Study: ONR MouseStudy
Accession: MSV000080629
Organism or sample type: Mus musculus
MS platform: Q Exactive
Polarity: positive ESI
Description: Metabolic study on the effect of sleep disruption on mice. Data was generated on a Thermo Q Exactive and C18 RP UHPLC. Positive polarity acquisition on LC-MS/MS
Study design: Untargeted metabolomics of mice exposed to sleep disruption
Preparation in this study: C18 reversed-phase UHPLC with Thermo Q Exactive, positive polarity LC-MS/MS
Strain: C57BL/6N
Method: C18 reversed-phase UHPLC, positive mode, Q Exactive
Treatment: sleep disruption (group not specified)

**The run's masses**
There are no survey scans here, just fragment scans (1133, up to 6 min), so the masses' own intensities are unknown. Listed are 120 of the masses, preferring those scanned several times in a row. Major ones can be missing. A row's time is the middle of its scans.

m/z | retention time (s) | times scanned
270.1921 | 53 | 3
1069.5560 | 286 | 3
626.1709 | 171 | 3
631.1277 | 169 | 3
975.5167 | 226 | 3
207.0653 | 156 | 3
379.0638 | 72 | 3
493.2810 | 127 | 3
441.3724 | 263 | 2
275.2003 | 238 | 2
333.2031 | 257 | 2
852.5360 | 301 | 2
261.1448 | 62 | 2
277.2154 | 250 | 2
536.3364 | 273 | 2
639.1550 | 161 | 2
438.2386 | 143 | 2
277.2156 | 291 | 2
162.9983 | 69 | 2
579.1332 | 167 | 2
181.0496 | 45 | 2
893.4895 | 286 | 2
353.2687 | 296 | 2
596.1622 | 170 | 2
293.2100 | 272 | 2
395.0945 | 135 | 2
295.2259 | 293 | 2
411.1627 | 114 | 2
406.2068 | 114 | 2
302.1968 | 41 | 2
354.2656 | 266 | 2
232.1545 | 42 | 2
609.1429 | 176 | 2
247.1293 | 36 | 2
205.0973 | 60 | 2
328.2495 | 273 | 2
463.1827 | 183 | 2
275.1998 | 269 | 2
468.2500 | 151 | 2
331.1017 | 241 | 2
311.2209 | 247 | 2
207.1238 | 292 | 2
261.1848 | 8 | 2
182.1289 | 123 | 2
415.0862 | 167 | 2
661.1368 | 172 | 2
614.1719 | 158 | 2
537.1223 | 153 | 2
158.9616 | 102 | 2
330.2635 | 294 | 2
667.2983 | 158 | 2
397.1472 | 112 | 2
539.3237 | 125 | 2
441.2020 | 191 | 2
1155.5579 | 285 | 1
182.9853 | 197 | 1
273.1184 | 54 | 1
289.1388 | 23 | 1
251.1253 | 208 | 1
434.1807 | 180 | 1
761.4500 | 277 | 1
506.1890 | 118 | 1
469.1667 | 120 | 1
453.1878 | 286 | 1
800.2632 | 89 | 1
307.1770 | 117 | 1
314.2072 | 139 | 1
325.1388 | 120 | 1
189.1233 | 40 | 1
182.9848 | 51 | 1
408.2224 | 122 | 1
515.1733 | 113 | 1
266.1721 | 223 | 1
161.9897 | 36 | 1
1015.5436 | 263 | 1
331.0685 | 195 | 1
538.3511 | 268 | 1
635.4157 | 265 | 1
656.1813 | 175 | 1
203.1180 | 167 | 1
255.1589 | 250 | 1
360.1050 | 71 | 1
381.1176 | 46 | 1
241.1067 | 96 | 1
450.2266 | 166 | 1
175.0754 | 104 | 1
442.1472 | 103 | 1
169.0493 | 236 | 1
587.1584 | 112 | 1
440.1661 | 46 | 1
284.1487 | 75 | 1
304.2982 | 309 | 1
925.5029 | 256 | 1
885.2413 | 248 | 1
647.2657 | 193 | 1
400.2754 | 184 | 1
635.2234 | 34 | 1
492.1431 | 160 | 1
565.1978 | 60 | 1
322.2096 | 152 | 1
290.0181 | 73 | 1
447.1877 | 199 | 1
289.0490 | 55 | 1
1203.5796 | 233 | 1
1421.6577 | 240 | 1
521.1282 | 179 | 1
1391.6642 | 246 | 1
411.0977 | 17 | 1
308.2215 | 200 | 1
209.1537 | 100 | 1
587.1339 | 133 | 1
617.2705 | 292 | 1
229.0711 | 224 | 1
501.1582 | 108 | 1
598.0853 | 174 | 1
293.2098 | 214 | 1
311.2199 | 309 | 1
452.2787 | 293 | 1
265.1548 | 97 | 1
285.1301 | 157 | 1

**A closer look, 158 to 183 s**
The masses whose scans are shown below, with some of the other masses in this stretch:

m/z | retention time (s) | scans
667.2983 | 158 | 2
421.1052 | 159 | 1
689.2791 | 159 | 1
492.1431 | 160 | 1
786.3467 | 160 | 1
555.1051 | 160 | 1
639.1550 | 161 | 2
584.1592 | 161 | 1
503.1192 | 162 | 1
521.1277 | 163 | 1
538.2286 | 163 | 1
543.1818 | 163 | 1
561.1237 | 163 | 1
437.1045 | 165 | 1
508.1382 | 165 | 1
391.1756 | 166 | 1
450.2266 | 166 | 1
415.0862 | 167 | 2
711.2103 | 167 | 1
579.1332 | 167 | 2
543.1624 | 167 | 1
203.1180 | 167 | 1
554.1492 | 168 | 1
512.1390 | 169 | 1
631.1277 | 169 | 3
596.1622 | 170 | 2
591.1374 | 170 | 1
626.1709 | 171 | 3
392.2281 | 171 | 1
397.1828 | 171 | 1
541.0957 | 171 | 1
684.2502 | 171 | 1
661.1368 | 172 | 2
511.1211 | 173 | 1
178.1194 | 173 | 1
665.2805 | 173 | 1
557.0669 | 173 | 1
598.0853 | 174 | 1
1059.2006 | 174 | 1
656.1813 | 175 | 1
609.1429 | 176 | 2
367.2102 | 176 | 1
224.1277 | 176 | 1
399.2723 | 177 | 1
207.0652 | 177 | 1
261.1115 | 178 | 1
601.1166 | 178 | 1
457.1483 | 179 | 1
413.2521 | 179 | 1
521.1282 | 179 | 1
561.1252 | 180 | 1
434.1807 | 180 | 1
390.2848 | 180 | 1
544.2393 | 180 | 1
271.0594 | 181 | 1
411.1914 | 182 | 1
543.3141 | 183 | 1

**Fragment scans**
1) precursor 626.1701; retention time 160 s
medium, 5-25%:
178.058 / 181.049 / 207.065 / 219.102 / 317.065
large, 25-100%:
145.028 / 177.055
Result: Ion C27H32NO16+, likely [M+NH4]+ of C27H28O16; structure open.
Peak assignments:
- 317.065: C16H13O7+
- 219.102: C13H15O3+
- 207.065: C11H11O4+
- 181.049: C9H9O4+
- 177.055: C10H9O3+
- 145.028: C9H5O2+

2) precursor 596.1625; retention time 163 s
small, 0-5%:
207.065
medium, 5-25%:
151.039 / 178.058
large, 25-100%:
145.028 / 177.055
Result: Ion formula C26H30NO15+; adduct and structure open.
Peak assignments:
- 207.065: C11H11O4+
- 177.055: C10H9O3+
- 151.039: C8H7O3+
- 145.028: C9H5O2+

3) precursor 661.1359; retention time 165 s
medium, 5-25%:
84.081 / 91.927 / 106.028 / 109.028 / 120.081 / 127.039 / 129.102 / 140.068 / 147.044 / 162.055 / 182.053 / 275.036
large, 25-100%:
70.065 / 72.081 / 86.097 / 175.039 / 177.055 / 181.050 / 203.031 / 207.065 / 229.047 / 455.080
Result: Low-mass fragments fit 120.081 C8H10N+, 86.097 C5H12N+, 84.081 C5H10N+, 72.081 C4H10N+, 70.065 C4H8N+. No formula scored well. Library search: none.

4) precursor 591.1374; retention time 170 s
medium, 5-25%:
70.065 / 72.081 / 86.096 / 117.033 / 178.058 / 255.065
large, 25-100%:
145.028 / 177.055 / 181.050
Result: Elutes with scan 1, and together they fit one molecule, C27H28O16, as [M+NH4]+ there and [M+H-H2O]+ here. From this scan alone: Low-mass fragments fit 86.096 C5H12N+, 72.081 C4H10N+, 70.065 C4H8N+. No formula scored well. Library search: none.

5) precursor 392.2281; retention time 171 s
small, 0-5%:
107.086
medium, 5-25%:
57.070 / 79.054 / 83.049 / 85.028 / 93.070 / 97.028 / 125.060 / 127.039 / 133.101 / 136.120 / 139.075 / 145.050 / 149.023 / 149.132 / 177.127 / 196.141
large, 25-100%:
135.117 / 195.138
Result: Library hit: 2-[2-[(Z)-pent-2-enyl]-3-[3,4,5-trihydroxy-6-(hydroxymethyl)oxan-2-yl]oxycyclopentyl]acetic acid; C18H30O8; [M+NH4]+; CCC=CCC1C(CC(=O)O)CCC1OC1OC(CO)C(O)C(O)C1O. A positional isomer or stereoisomer could give the same spectrum. Compound class: Lipids and lipid-like molecules / Fatty Acyls.
Peak assignments:
- 195.138: C12H19O2+
- 177.127: C12H17O+
- 149.132: C11H17+
- 145.050: C6H9O4+
- 139.075: C8H11O2+
- 135.117: C10H15+
- 133.101: C10H13+
- 127.039: C6H7O3+
- 125.060: C7H9O2+
- 107.086: C8H11+
- 97.028: C5H5O2+
- 93.070: C7H9+
- 85.028: C4H5O2+
- 83.049: C5H7O+
- 79.054: C6H7+
- 57.070: C4H9+

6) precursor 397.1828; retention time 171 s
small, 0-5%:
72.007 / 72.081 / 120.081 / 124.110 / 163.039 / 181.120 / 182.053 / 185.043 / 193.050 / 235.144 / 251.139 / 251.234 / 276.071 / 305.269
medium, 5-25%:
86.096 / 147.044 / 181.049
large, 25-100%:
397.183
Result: Comes out with scan 5, and the two masses fit one molecule, C18H30O8, as [M+NH4]+ there and [M+Na]+ here. Without that clue: Low-mass fragments fit 120.081 C8H10N+, 86.096 C5H12N+, 72.081 C4H10N+, 72.007 C2H2NO2+. No formula scored well. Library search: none.

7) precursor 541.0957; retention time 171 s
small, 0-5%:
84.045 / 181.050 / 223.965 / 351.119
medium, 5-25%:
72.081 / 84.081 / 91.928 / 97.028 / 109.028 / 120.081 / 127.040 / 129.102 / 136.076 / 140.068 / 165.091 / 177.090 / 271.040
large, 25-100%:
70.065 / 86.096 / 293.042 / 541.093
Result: Low-mass fragments fit 127.040 C6H7O3+, 120.081 C8H10N+, 86.096 C5H12N+, 84.081 C5H10N+, 72.081 C4H10N+, 70.065 C4H8N+. No formula scored well. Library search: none.

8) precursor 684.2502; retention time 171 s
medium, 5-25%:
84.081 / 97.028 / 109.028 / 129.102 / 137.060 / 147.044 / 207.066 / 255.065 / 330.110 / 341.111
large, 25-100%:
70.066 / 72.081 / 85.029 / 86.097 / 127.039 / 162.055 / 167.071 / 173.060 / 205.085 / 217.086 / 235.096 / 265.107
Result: Formula candidates: C31H42NO16+ 0.61. Assuming C31H42NO16+: assigned product ions: 265.107 C14H17O5+, 255.065 C15H11O4+, 235.096 C13H15O4+, 217.086 C13H13O3+, 207.066 C11H11O4+, 205.085 C12H13O3+, 173.060 C11H9O2+, 167.071 C9H11O3+, 162.055 C9H8NO2+, 147.044 C9H7O2+, 137.060 C8H9O2+, 127.039 C6H7O3+, 109.028 C6H5O2+, 97.028 C5H5O2+, 85.029 C4H5O2+. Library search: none.

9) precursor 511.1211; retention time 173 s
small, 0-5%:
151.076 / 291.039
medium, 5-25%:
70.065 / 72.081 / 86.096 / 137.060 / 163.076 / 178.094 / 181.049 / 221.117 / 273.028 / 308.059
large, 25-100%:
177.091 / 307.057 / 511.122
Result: Low-mass fragments fit 86.096 C5H12N+, 72.081 C4H10N+, 70.065 C4H8N+. No formula scored well. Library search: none.

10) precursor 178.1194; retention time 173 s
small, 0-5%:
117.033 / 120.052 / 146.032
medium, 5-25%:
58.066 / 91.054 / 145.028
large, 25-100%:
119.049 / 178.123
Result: Low-mass fragments fit 58.066 C3H8N+. No formula scored well. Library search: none.

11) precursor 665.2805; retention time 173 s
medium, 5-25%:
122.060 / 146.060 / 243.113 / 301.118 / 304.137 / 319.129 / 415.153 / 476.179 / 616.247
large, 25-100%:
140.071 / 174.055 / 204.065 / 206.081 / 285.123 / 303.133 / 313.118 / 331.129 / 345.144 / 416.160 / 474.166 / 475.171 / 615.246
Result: Best ion formula, uncertain: C34H41N4O10+.
Peak assignments:
- 615.246: C33H35N4O8+
- 476.179: C23H28N2O9+•
- 475.171: C23H27N2O9+
- 474.166: C26H24N3O6+
- 416.160: C24H22N3O4+
- 415.153: C26H23O5+
- 345.144: C18H21N2O5+
- 331.129: C17H19N2O5+
- 319.129: C16H19N2O5+
- 313.118: C17H17N2O4+
- 303.133: C16H19N2O4+
- 301.118: C16H17N2O4+
- 285.123: C16H17N2O3+
- 243.113: C14H15N2O2+
- 206.081: C11H12NO3+
- 204.065: C11H10NO3+
- 174.055: C10H8NO2+
- 146.060: C9H8NO+
- 140.071: C7H10NO2+
- 122.060: C7H8NO+

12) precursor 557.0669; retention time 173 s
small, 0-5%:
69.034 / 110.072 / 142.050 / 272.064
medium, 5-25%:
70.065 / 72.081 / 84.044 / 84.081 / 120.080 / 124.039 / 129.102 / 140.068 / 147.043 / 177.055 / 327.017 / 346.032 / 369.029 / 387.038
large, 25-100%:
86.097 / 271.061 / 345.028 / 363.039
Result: Low-mass fragments fit 120.080 C8H10N+, 86.097 C5H12N+, 84.081 C5H10N+, 84.044 C4H6NO+, 72.081 C4H10N+, 70.065 C4H8N+. No formula scored well. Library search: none.

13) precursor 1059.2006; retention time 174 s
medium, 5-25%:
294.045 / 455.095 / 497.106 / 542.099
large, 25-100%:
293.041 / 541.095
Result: Ion formula C48H44NaO26+; adduct and structure open.
Peak assignments:
- 293.041: C15H10NaO5+

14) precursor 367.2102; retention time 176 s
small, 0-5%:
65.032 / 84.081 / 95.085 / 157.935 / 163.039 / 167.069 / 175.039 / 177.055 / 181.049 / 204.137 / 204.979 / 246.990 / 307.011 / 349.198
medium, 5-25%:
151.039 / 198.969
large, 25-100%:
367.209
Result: Ion C20H31O6+, likely [M+H]+ of C20H30O6; structure open. This scan alone may not settle the call.
Peak assignments:
- 367.209: precursor
- 181.049: C9H9O4+
- 177.055: C10H9O3+
- 175.039: C10H7O3+
- 167.069: C9H11O3+
- 163.039: C9H7O3+
- 151.039: C8H7O3+
- 95.085: C7H11+

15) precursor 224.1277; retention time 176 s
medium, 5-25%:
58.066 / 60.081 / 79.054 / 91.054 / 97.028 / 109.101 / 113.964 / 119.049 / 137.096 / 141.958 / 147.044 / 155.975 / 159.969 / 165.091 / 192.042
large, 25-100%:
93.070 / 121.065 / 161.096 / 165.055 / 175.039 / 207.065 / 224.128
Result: Best ion formula, uncertain: C12H18NO3+.
Peak assignments:
- 224.128: precursor
- 165.091: C10H13O2+ loss of C2H5NO
- 165.055: C9H9O3+ loss of C3H9N
- 161.096: C11H13O+ loss of CH5NO2
- 147.044: C9H7O2+
- 137.096: C9H13O+ loss of C3H5NO2
- 121.065: C8H9O+
- 119.049: C8H7O+
- 109.101: C8H13+
- 97.028: C5H5O2+
- 93.070: C7H9+
- 91.054: C7H7+
- 79.054: C6H7+

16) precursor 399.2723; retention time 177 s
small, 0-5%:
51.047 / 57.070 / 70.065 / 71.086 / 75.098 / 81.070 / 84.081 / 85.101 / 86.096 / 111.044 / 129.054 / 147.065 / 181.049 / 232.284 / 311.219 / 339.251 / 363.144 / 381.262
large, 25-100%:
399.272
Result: Precursor loses H2O to 381.262, C2H4O2 to 339.251. Low-mass fragments fit 86.096 C5H12N+, 85.101 C6H13+, 84.081 C5H10N+, 81.070 C6H9+, 71.086 C5H11+, 70.065 C4H8N+, 57.070 C4H9+. No formula scored well. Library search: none.

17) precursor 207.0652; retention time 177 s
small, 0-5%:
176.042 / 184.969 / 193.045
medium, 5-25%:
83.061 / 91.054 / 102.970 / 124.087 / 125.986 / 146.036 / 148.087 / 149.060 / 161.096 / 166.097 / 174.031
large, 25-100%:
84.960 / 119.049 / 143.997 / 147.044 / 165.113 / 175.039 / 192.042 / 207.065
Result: Likely Sinapic acid, COc1cc(C=CC(=O)O)cc(OC)c1O (C11H12O5, [M+H-H2O]+). Likely class: Cinnamic acids and derivatives.
Peak assignments:
- 207.065: precursor
- 192.042: C10H8O4+•
- 175.039: C10H7O3+ loss of CH4O
- 174.031: C10H6O3+•
- 149.060: C9H9O2+ loss of C2H2O2
- 147.044: C9H7O2+ coumaroyl acylium
- 146.036: C9H6O2+•
- 119.049: C8H7O+ loss of C3H4O3
- 91.054: C7H7+ benzyl/tropylium
Chance of each structure for C11H12O5 [M+H-H2O]+:
- Sinapic acid, COc1cc(C=CC(=O)O)cc(OC)c1O, p=80%
- other, p=20%

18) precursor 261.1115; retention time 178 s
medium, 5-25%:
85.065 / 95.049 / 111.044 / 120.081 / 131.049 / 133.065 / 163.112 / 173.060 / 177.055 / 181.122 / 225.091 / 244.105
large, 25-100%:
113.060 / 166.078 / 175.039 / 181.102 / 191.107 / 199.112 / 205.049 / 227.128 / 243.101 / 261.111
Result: Precursor loses H2O to 243.101, 2 H2O to 225.091, C4H8 to 205.049. Low-mass fragments fit 120.081 C8H10N+, 85.065 C5H9O+. No formula scored well. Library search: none.

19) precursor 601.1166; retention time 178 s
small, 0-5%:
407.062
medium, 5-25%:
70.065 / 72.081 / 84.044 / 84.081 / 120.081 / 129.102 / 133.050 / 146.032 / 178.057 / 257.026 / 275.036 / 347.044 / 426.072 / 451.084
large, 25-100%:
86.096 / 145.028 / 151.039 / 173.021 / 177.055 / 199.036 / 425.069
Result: Low-mass fragments fit 120.081 C8H10N+, 86.096 C5H12N+, 84.081 C5H10N+, 84.044 C4H6NO+, 72.081 C4H10N+, 70.065 C4H8N+. No formula scored well. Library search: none.

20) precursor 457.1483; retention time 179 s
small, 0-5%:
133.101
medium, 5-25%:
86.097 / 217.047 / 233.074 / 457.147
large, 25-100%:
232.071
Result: Ion C22H26NaO9+, likely [M+Na]+ of C22H26O9; structure open.
Peak assignments:
- 457.147: precursor
- 232.071: C11H13NaO4+•
- 217.047: C10H10NaO4+
- 133.101: C10H13+
Chance of each structure for C22H26O9 [M+Na]+:
- COc1cc(C(=O)C(CO)Oc2c(OC)cc(C=CCO)cc2OC)cc(OC)c1O (in silico), p=12%
- COc1cc(C(O)C(CO)Oc2c(OC)cc(C=CCO)cc2OC)cc2c1OCO2 (in silico), p=5%
- other, p=83%

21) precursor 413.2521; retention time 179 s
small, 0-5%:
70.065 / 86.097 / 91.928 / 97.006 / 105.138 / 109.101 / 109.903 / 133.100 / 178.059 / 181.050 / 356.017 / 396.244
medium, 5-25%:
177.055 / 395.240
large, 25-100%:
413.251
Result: Precursor loses H2O to 395.240. Low-mass fragments fit 109.101 C8H13+, 86.097 C5H12N+, 70.065 C4H8N+. No formula scored well. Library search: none.

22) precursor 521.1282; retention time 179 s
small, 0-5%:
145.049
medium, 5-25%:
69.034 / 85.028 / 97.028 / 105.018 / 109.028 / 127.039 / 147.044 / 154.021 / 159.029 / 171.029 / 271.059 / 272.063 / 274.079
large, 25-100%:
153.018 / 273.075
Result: Ion formula C24H25O13+; adduct and structure open. Likely class: Flavonoids.
Peak assignments:
- 273.075: C15H13O5+
- 271.059: C15H11O5+
- 171.029: C7H7O5+
- 159.029: C6H7O5+
- 153.018: C7H5O4+
- 147.044: C9H7O2+
- 145.049: C6H9O4+
- 127.039: C6H7O3+
- 109.028: C6H5O2+
- 105.018: C3H5O4+
- 97.028: C5H5O2+
- 85.028: C4H5O2+
- 69.034: C4H5O+

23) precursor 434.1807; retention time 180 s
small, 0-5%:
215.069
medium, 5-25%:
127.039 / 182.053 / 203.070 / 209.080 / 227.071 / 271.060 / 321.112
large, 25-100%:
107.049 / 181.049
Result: Best ion formula, uncertain: C22H28NO8+.
Peak assignments:
- 321.112: C20H17O4+
- 271.060: C15H11O5+
- 227.071: C14H11O3+
- 215.069: C13H11O3+
- 209.080: C11H13O4+
- 203.070: C12H11O3+
- 181.049: C9H9O4+
- 127.039: C6H7O3+
- 107.049: C7H7O+

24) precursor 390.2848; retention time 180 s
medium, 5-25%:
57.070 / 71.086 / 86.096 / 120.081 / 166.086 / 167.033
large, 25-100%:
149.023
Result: Best ion formula, uncertain: C20H40NO6+. This scan alone may not settle the call.
Peak assignments:
- 167.033: C8H7O4+
- 166.086: C9H12NO2+
- 149.023: C8H5O3+
- 71.086: C5H11+
- 57.070: C4H9+

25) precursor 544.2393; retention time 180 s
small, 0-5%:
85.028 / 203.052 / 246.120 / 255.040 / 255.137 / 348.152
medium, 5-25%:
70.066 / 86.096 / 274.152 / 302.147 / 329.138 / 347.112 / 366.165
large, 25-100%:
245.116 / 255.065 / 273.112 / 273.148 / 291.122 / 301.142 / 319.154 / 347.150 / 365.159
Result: Best ion formula, uncertain: C25H38NO12+.
Peak assignments:
- 365.159: C19H25O7+
- 347.150: C19H23O6+
- 319.154: C18H23O5+
- 301.142: C18H21O4+
- 291.122: C16H19O5+
- 273.148: C17H21O3+
- 273.112: C16H17O4+
- 255.137: C17H19O2+
- 255.065: C15H11O4+
- 245.116: C15H17O3+
- 85.028: C4H5O2+

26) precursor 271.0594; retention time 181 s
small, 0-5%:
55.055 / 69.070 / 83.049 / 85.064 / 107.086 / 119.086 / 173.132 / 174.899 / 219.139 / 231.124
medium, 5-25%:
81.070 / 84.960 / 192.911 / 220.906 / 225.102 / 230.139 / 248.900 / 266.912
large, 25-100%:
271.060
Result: Best ion formula, uncertain: C15H11O5+. This scan alone may not settle the call.

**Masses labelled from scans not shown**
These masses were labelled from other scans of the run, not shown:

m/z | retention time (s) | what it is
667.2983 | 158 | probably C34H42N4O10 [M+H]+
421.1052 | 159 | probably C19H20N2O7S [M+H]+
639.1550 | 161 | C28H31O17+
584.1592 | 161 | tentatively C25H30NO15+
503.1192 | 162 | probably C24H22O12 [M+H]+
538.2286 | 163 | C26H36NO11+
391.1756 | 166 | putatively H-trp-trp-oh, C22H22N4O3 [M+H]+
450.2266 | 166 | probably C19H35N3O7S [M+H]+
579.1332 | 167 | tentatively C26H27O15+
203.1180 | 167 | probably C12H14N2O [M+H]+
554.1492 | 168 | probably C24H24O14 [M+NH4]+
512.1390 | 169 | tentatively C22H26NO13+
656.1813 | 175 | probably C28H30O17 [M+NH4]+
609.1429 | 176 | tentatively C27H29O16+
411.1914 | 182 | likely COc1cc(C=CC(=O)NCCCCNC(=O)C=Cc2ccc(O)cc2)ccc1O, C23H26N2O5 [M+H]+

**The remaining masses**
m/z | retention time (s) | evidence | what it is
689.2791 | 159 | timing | probably [M+Na]+ of the molecule that gives 667.2983 (C34H42N4O10)
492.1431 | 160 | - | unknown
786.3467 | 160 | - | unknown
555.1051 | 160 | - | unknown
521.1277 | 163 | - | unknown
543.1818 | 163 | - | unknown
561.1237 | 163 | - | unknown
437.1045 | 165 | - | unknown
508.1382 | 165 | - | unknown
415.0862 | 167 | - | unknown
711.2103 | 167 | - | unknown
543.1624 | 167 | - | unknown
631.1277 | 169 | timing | probably [M+Na]+ of the molecule that gives 626.1709 (C27H28O16)
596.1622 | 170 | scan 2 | C26H30NO15+
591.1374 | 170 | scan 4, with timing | probably [M+H-H2O]+ of the molecule that gives 626.1709 (C27H28O16)
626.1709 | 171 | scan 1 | probably C27H28O16 [M+NH4]+
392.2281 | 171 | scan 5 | putatively 2-[2-[(Z)-pent-2-enyl]-3-[3,4,5-trihydroxy-6-(hydroxymethyl)oxan-2-yl]oxycyclopentyl]acetic acid or an isomer, C18H30O8 [M+NH4]+
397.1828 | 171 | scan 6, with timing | probably [M+Na]+ of the molecule that gives 392.2281 (C18H30O8)
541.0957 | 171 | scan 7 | unknown
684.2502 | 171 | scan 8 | unknown
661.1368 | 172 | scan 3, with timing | probably [M+Na]+ of the molecule that gives 656.1813 (C28H30O17)
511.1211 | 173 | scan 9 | unknown
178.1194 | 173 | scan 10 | unknown
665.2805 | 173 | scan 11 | tentatively C34H41N4O10+
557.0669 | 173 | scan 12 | unknown
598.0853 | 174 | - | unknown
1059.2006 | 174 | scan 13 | C48H44NaO26+
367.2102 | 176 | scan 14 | probably C20H30O6 [M+H]+
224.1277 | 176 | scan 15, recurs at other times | tentatively C12H18NO3+ (perhaps background, or a peak's tail)
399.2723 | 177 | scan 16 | unknown
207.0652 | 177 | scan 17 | likely Sinapic acid, C11H12O5 [M+H-H2O]+
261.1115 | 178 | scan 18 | unknown
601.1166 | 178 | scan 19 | unknown
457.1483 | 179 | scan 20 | probably C22H26O9 [M+Na]+
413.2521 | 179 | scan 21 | unknown
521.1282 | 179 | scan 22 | C24H25O13+
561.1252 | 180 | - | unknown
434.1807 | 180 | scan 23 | tentatively C22H28NO8+
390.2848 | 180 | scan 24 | tentatively C20H40NO6+
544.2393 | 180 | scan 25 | tentatively C25H38NO12+
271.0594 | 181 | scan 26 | tentatively C15H11O5+
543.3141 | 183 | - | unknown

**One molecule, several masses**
- At 158 s, 2 masses probably come from one molecule, C34H42N4O10: 667.2983 [M+H]+ and 689.2791 [M+Na]+.
- At 171 s, 3 masses probably come from one molecule, C27H28O16: 626.1709 [M+NH4]+, 631.1277 [M+Na]+ and 591.1374 [M+H-H2O]+.
- At 171 s, 2 masses probably come from one molecule, putatively 2-[2-[(Z)-pent-2-enyl]-3-[3,4,5-trihydroxy-6-(hydroxymethyl)oxan-2-yl]oxycyclopentyl]acetic acid or an isomer (C18H30O8): 392.2281 [M+NH4]+ and 397.1828 [M+Na]+.
- At 175 s, 2 masses probably come from one molecule, C28H30O17: 656.1813 [M+NH4]+ and 661.1368 [M+Na]+.